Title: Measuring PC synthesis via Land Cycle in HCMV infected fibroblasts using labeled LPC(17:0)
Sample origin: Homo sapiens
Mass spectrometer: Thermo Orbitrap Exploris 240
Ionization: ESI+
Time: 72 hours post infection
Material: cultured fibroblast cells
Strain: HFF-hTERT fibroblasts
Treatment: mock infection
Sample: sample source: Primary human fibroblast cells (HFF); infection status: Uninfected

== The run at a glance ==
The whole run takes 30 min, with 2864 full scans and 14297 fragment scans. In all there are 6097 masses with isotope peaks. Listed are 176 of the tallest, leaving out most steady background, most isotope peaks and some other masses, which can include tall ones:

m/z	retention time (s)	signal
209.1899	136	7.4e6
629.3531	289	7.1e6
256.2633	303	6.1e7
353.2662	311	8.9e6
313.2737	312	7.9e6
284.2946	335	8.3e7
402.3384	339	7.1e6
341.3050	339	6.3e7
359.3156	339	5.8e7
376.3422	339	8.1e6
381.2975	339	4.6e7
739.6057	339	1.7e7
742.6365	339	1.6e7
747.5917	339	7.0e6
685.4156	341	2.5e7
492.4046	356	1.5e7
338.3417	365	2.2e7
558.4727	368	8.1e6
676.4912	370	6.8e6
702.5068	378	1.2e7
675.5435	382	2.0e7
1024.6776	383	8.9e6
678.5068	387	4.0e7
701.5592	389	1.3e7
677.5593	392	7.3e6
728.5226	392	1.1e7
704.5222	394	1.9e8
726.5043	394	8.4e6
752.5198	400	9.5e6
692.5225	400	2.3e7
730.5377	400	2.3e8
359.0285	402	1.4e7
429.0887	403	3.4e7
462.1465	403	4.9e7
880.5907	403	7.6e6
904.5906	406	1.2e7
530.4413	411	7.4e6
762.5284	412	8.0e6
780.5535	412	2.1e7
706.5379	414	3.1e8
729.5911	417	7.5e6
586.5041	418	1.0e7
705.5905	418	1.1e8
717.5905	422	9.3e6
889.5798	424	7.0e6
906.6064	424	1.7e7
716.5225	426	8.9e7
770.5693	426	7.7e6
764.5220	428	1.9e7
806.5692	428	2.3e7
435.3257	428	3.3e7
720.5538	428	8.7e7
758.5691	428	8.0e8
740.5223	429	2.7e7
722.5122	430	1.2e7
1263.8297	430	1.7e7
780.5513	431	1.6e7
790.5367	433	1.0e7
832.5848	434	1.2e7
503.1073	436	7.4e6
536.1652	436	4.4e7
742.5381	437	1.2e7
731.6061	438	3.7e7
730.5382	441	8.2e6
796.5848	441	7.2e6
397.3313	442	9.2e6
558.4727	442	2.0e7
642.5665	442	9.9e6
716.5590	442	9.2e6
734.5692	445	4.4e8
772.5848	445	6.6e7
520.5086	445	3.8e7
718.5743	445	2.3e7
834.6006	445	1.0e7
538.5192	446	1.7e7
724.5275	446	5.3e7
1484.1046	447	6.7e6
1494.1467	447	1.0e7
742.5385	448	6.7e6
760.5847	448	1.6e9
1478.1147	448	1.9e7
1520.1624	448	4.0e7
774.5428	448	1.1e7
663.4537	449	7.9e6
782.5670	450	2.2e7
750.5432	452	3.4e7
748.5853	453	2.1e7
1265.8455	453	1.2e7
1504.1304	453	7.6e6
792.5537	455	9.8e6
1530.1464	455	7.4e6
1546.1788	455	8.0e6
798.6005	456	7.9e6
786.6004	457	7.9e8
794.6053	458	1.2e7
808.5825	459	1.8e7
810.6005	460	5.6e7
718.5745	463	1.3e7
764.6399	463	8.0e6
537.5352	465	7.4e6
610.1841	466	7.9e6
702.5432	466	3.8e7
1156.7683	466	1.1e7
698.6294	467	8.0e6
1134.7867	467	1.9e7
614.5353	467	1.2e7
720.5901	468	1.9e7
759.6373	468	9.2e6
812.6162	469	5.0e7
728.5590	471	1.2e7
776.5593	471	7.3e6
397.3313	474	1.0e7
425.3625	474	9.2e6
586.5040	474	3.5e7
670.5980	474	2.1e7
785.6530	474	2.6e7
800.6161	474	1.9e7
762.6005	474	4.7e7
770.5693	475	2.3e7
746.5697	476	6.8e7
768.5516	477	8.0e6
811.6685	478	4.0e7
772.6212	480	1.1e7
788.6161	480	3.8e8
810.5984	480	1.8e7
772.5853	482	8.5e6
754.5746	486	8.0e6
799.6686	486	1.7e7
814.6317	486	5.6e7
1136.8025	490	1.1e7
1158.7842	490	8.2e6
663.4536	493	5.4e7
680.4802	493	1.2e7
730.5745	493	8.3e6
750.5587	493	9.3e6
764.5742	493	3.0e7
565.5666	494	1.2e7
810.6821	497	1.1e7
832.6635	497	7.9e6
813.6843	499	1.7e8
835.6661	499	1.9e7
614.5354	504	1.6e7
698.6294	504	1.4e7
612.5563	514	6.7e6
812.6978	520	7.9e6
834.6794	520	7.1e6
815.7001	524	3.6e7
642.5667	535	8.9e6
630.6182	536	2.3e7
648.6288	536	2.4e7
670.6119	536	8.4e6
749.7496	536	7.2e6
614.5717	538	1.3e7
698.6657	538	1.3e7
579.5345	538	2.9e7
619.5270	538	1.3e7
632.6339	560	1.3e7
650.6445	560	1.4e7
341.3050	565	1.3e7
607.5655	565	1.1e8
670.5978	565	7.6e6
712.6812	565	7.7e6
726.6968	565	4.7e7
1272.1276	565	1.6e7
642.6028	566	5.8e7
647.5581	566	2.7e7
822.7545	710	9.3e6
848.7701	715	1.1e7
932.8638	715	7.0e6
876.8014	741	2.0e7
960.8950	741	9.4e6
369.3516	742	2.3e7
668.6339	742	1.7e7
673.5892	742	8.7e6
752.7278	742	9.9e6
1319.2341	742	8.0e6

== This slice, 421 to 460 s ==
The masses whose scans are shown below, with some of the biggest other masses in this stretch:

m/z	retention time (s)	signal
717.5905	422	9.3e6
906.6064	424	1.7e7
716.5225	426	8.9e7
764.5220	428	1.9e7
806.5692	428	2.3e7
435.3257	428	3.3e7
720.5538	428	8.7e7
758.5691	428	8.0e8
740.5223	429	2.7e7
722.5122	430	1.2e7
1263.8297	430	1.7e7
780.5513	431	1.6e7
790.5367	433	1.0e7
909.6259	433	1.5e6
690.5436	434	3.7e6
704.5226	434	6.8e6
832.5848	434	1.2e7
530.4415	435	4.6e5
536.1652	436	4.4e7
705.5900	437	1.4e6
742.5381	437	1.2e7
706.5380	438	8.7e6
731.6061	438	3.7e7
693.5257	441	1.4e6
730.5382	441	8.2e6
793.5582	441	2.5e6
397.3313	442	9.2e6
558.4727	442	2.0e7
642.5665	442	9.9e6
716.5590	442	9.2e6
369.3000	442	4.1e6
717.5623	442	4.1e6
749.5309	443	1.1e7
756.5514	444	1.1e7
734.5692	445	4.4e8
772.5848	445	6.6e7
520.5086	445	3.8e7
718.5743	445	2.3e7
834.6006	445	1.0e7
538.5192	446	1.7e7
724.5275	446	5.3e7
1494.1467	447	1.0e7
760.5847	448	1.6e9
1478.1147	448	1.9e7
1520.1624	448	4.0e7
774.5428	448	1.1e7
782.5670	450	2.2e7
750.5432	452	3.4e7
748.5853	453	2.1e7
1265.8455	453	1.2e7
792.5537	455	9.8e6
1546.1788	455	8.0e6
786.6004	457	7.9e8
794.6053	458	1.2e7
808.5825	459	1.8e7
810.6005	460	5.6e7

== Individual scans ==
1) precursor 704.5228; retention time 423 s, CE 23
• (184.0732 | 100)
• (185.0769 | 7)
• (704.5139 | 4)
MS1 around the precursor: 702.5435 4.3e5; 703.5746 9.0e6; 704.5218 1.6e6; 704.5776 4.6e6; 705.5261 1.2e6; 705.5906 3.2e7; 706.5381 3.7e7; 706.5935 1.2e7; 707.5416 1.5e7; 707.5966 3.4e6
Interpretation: Lipid PC 30:1 (C38H74NO8P, [M+H]+); chains and positions are not fixed. (p = 0.98).
Annotated peaks: m/z 184.0732 C5H15NO4P+; m/z 704.5139 C38H75NO8P+ (precursor)

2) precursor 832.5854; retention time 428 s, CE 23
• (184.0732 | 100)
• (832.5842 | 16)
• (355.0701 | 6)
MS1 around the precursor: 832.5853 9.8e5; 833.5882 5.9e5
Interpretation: Lipid: PC 40:7 (C48H82NO8P, [M+H]+).
Annotated peaks: m/z 184.0732 C5H15NO4P+; m/z 832.5842 C48H83NO8P+ (precursor)

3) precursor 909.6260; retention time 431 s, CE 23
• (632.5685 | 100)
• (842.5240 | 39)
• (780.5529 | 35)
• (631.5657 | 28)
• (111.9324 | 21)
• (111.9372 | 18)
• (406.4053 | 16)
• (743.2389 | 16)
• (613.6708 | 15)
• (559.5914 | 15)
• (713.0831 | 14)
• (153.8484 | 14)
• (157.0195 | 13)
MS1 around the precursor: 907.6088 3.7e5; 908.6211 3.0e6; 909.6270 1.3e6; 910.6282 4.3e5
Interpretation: Ion formula probably C47H91NO13P+. The selected precursor is its M+1 isotope peak.

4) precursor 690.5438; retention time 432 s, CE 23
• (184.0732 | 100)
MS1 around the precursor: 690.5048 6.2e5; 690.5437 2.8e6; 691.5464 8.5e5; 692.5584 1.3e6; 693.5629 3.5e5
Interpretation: The ion is C38H77NO7P+. (p = 0.99). Class: Glycerophospholipids.
Annotated peaks: m/z 184.0732 C5H15NO4P+

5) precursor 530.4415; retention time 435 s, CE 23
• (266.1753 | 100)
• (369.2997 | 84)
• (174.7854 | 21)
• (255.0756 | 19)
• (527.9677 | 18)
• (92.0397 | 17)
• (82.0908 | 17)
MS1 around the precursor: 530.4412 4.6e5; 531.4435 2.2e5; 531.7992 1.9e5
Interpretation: Ion formula probably C30H60NO6+. (p = 0.63).
Annotated peaks: m/z 266.1753 C15H24NO3+; m/z 369.2997 C22H41O4+

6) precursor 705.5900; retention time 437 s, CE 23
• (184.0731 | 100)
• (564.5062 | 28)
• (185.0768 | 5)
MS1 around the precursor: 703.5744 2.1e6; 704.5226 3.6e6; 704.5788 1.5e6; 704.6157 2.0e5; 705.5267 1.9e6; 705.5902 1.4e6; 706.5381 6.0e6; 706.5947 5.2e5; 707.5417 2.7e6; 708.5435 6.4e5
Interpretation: Likely formula C39H81N2O6P ([M+H]+, ion C39H82N2O6P+). (p = 0.98). Class: Sphingolipids.
Annotated peaks: m/z 184.0731 C5H15NO4P+

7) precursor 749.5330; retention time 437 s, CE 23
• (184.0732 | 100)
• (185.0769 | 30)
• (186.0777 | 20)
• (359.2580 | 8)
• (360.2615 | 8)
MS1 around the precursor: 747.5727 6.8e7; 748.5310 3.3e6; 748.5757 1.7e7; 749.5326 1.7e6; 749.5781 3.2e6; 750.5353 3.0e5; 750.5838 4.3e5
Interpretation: The ion is C43H75NO7P+. (p = 0.95) Class: Glycerophospholipids. The selected precursor is its M+1 isotope peak. The spectrum may be mixed.

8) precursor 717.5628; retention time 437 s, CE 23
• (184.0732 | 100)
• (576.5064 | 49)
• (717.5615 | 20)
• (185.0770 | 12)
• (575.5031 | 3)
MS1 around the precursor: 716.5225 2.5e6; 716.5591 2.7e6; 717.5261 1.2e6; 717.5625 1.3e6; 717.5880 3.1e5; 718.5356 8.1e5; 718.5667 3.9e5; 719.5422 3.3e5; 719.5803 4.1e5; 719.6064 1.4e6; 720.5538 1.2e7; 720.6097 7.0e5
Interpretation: Probably PC O-32:2, C40H78NO7P, as [M+H]+. The selected precursor is its M+1 isotope peak. (p = 0.82) The spectrum may be mixed.

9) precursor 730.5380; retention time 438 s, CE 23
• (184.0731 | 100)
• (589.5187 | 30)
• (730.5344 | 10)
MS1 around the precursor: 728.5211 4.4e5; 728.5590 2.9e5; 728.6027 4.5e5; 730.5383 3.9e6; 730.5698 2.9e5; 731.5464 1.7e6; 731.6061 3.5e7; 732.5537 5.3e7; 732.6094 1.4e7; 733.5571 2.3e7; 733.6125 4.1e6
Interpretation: The ion is C40H77NO8P+. (p = 0.99). Class: Glycerophospholipids.
Annotated peaks: m/z 184.0731 C5H15NO4P+; m/z 589.5187 C38H69O4+; m/z 730.5344 C40H77NO8P+ (precursor)

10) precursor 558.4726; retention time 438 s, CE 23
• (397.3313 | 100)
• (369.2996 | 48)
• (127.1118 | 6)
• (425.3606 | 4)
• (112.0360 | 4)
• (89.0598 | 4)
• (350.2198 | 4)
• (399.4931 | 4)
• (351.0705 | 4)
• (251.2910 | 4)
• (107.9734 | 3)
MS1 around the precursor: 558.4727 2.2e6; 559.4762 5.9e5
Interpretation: Likely formula C32H60O6 ([M+NH4]+, ion C32H64NO6+). (p = 0.99). Class: Glycerolipids.
Annotated peaks: m/z 127.1118 C8H15O+; m/z 369.2996 C22H41O4+; m/z 397.3313 C24H45O4+

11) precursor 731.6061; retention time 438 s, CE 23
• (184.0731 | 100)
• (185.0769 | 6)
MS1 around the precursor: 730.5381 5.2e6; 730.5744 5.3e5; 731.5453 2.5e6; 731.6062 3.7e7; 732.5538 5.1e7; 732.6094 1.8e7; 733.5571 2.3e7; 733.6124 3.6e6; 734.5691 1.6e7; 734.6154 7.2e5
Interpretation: The ion is C41H84N2O6P+. (p = 1.00). Class: Sphingolipids.
Annotated peaks: m/z 184.0731 C5H15NO4P+

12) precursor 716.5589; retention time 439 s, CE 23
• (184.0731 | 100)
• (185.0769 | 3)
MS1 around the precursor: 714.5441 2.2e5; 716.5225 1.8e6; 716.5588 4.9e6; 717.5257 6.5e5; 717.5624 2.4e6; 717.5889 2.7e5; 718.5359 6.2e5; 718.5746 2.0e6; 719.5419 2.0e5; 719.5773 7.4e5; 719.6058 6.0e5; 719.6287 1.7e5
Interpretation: Likely formula C40H78NO7P ([M+H]+, ion C40H79NO7P+). (p = 0.88). Class: Glycerophospholipids.
Annotated peaks: m/z 184.0731 C5H15NO4P+

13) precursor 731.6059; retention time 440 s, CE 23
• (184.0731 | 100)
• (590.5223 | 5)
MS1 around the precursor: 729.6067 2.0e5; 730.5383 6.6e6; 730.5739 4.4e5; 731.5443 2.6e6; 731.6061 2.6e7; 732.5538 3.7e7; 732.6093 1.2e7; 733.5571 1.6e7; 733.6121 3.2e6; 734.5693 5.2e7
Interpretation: The ion is C41H84N2O6P+. (p = 1.00). Class: Sphingolipids.
Annotated peaks: m/z 184.0731 C5H15NO4P+

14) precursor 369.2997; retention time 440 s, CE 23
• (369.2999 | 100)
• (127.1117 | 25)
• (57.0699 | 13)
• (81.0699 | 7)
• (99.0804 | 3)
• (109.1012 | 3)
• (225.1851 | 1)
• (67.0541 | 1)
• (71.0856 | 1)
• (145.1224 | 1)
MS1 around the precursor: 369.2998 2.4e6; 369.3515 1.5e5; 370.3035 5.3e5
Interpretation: Comes out with scan 10, which has this ion among its fragments, so it may be a piece formed before the scan. From this scan alone: The ion is C22H41O4+. (p = 1.00). Class: Fatty Acyls. May be an in-source fragment.
Annotated peaks: m/z 57.0699 C4H9+; m/z 67.0541 C5H7+; m/z 81.0699 C6H9+; m/z 99.0804 C6H11O+; m/z 109.1012 C8H13+; m/z 127.1117 C8H15O+; m/z 225.1851 C14H25O2+; m/z 369.2999 C22H41O4+ (precursor)

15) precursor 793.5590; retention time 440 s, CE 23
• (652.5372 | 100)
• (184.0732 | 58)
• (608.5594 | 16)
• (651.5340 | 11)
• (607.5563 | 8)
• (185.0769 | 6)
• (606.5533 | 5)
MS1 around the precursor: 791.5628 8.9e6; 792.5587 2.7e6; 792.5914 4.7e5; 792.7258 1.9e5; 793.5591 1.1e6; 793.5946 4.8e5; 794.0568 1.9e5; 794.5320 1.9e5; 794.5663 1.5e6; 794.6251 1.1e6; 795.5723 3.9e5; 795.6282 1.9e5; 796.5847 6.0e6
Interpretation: Ion formula probably C45H79NO8P+. The selected precursor is its M+1 isotope peak.

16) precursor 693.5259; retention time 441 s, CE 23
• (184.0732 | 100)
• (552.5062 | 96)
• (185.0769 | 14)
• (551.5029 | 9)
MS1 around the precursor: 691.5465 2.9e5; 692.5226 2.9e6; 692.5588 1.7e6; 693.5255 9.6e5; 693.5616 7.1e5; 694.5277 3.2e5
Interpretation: The ion is C37H75NO8P+. The selected precursor is its M+1 isotope peak.

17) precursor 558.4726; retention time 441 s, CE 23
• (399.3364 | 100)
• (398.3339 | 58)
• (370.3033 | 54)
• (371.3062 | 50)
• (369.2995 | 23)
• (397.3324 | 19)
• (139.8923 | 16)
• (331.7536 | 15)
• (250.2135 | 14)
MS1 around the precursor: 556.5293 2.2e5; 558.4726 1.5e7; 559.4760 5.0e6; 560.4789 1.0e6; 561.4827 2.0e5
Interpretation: Ion formula probably C32H64NO6+.

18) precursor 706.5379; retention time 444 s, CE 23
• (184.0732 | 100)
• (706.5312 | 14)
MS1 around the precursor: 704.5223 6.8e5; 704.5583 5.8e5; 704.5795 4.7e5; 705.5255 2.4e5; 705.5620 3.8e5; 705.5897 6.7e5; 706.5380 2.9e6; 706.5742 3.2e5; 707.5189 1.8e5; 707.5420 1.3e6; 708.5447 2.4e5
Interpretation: Lipid PC 30:0 (C38H76NO8P, [M+H]+); chains and positions are not fixed. (p = 0.94).
Annotated peaks: m/z 184.0732 C5H15NO4P+; m/z 706.5312 C38H77NO8P+ (precursor)

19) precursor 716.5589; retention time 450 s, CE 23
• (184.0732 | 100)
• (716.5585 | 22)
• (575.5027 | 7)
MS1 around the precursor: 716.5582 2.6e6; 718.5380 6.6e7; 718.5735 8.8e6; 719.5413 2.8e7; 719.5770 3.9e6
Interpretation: Likely formula C40H78NO7P ([M+H]+, ion C40H79NO7P+). (p = 0.98). Class: Glycerophospholipids.
Annotated peaks: m/z 184.0732 C5H15NO4P+; m/z 575.5027 C37H67O4+; m/z 716.5585 C40H79NO7P+ (precursor)

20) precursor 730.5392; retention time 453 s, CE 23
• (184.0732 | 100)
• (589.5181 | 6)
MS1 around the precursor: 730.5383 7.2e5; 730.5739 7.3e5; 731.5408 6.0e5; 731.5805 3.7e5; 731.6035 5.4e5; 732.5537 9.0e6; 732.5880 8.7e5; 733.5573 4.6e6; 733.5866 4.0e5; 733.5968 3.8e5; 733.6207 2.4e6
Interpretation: The ion is C40H77NO8P+. (p = 0.92). Class: Glycerophospholipids.
Annotated peaks: m/z 184.0732 C5H15NO4P+; m/z 589.5181 C38H69O4+

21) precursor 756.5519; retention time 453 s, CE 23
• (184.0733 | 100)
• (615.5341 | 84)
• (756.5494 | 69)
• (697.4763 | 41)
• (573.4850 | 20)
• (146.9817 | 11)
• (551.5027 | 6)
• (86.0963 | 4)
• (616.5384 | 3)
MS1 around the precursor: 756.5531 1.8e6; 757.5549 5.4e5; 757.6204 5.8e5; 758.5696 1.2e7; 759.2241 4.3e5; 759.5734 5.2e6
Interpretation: The ion is C42H79NO8P+. (p = 0.96). Class: Glycerophospholipids.
Annotated peaks: m/z 86.0963 C5H12N+; m/z 184.0733 C5H15NO4P+; m/z 551.5027 C35H67O4+; m/z 615.5341 C40H71O4+; m/z 756.5494 C42H79NO8P+ (precursor)

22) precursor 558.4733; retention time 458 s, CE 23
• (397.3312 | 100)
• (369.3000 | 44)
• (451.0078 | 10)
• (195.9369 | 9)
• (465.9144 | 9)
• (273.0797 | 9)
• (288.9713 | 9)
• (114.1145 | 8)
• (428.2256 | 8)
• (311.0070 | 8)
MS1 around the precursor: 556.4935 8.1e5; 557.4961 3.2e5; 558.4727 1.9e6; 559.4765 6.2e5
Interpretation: Ion formula probably C32H64NO6+.
Annotated peaks: m/z 369.3000 C22H41O4+; m/z 397.3312 C24H45O4+

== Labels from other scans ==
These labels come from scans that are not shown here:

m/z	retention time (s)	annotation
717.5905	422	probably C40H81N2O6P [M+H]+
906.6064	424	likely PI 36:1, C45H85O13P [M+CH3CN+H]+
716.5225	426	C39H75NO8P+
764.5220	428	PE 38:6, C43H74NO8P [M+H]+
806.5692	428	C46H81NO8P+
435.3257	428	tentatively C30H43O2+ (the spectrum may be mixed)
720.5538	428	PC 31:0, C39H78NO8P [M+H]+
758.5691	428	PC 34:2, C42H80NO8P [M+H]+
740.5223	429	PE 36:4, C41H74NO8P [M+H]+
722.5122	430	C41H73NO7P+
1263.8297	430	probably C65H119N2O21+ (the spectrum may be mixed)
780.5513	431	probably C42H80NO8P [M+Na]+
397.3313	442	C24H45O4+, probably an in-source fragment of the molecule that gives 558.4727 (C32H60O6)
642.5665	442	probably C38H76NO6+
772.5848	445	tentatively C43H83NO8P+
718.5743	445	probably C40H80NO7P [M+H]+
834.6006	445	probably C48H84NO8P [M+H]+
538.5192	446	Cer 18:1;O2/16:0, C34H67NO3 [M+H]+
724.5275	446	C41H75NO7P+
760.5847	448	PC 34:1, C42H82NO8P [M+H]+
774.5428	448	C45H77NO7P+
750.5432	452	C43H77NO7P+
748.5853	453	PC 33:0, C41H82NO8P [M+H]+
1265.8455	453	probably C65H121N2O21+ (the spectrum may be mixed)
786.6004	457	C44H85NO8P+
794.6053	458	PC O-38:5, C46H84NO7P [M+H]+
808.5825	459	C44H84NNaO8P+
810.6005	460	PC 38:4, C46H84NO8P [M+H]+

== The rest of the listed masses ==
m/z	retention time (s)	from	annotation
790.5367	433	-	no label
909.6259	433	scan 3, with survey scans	probably an isotope peak of 908.6210
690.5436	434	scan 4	C38H77NO7P+
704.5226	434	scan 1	PC 30:1, C38H74NO8P [M+H]+
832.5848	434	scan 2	PC 40:7, C48H82NO8P [M+H]+
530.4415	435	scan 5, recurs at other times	tentatively C30H60NO6+ (perhaps background, or a peak's tail)
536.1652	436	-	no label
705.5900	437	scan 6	probably C39H81N2O6P [M+H]+
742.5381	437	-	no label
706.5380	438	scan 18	PC 30:0, C38H76NO8P [M+H]+
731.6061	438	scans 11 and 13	C41H84N2O6P+
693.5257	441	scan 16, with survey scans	probably an isotope peak of 692.5227
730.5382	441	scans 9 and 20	C40H77NO8P+
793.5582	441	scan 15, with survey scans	probably an isotope peak of 790.5592
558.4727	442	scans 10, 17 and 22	probably C32H60O6 [M+NH4]+
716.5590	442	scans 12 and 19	probably C40H78NO7P [M+H]+
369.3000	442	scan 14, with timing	C22H41O4+, probably an in-source fragment of the molecule that gives 558.4727 (C32H60O6)
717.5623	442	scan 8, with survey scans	probably an isotope peak of 716.5590
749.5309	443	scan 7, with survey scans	probably an isotope peak of 748.5276
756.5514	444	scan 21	C42H79NO8P+
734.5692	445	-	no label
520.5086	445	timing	probably [M+H-H2O]+ of the molecule that gives 538.5192 (Cer 18:1;O2/16:0)
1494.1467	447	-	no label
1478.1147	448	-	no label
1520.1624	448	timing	probably [2M+H]+ of the molecule that gives 760.5847 (PC 34:1)
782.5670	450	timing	probably [M+Na]+ of the molecule that gives 760.5847 (PC 34:1)
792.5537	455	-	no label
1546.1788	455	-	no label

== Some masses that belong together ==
- At 442 s, 3 masses probably come from one molecule, C32H60O6: 558.4727 [M+NH4]+, 369.3000 fragment and 397.3313 fragment.
- At 446 s, 2 masses probably come from one molecule, Cer 18:1;O2/16:0 (C34H67NO3): 538.5192 [M+H]+ and 520.5086 [M+H-H2O]+.
- At 448 s, 3 masses probably come from one molecule, PC 34:1 (C42H82NO8P): 760.5847 [M+H]+, 782.5670 [M+Na]+ and 1520.1624 [2M+H]+.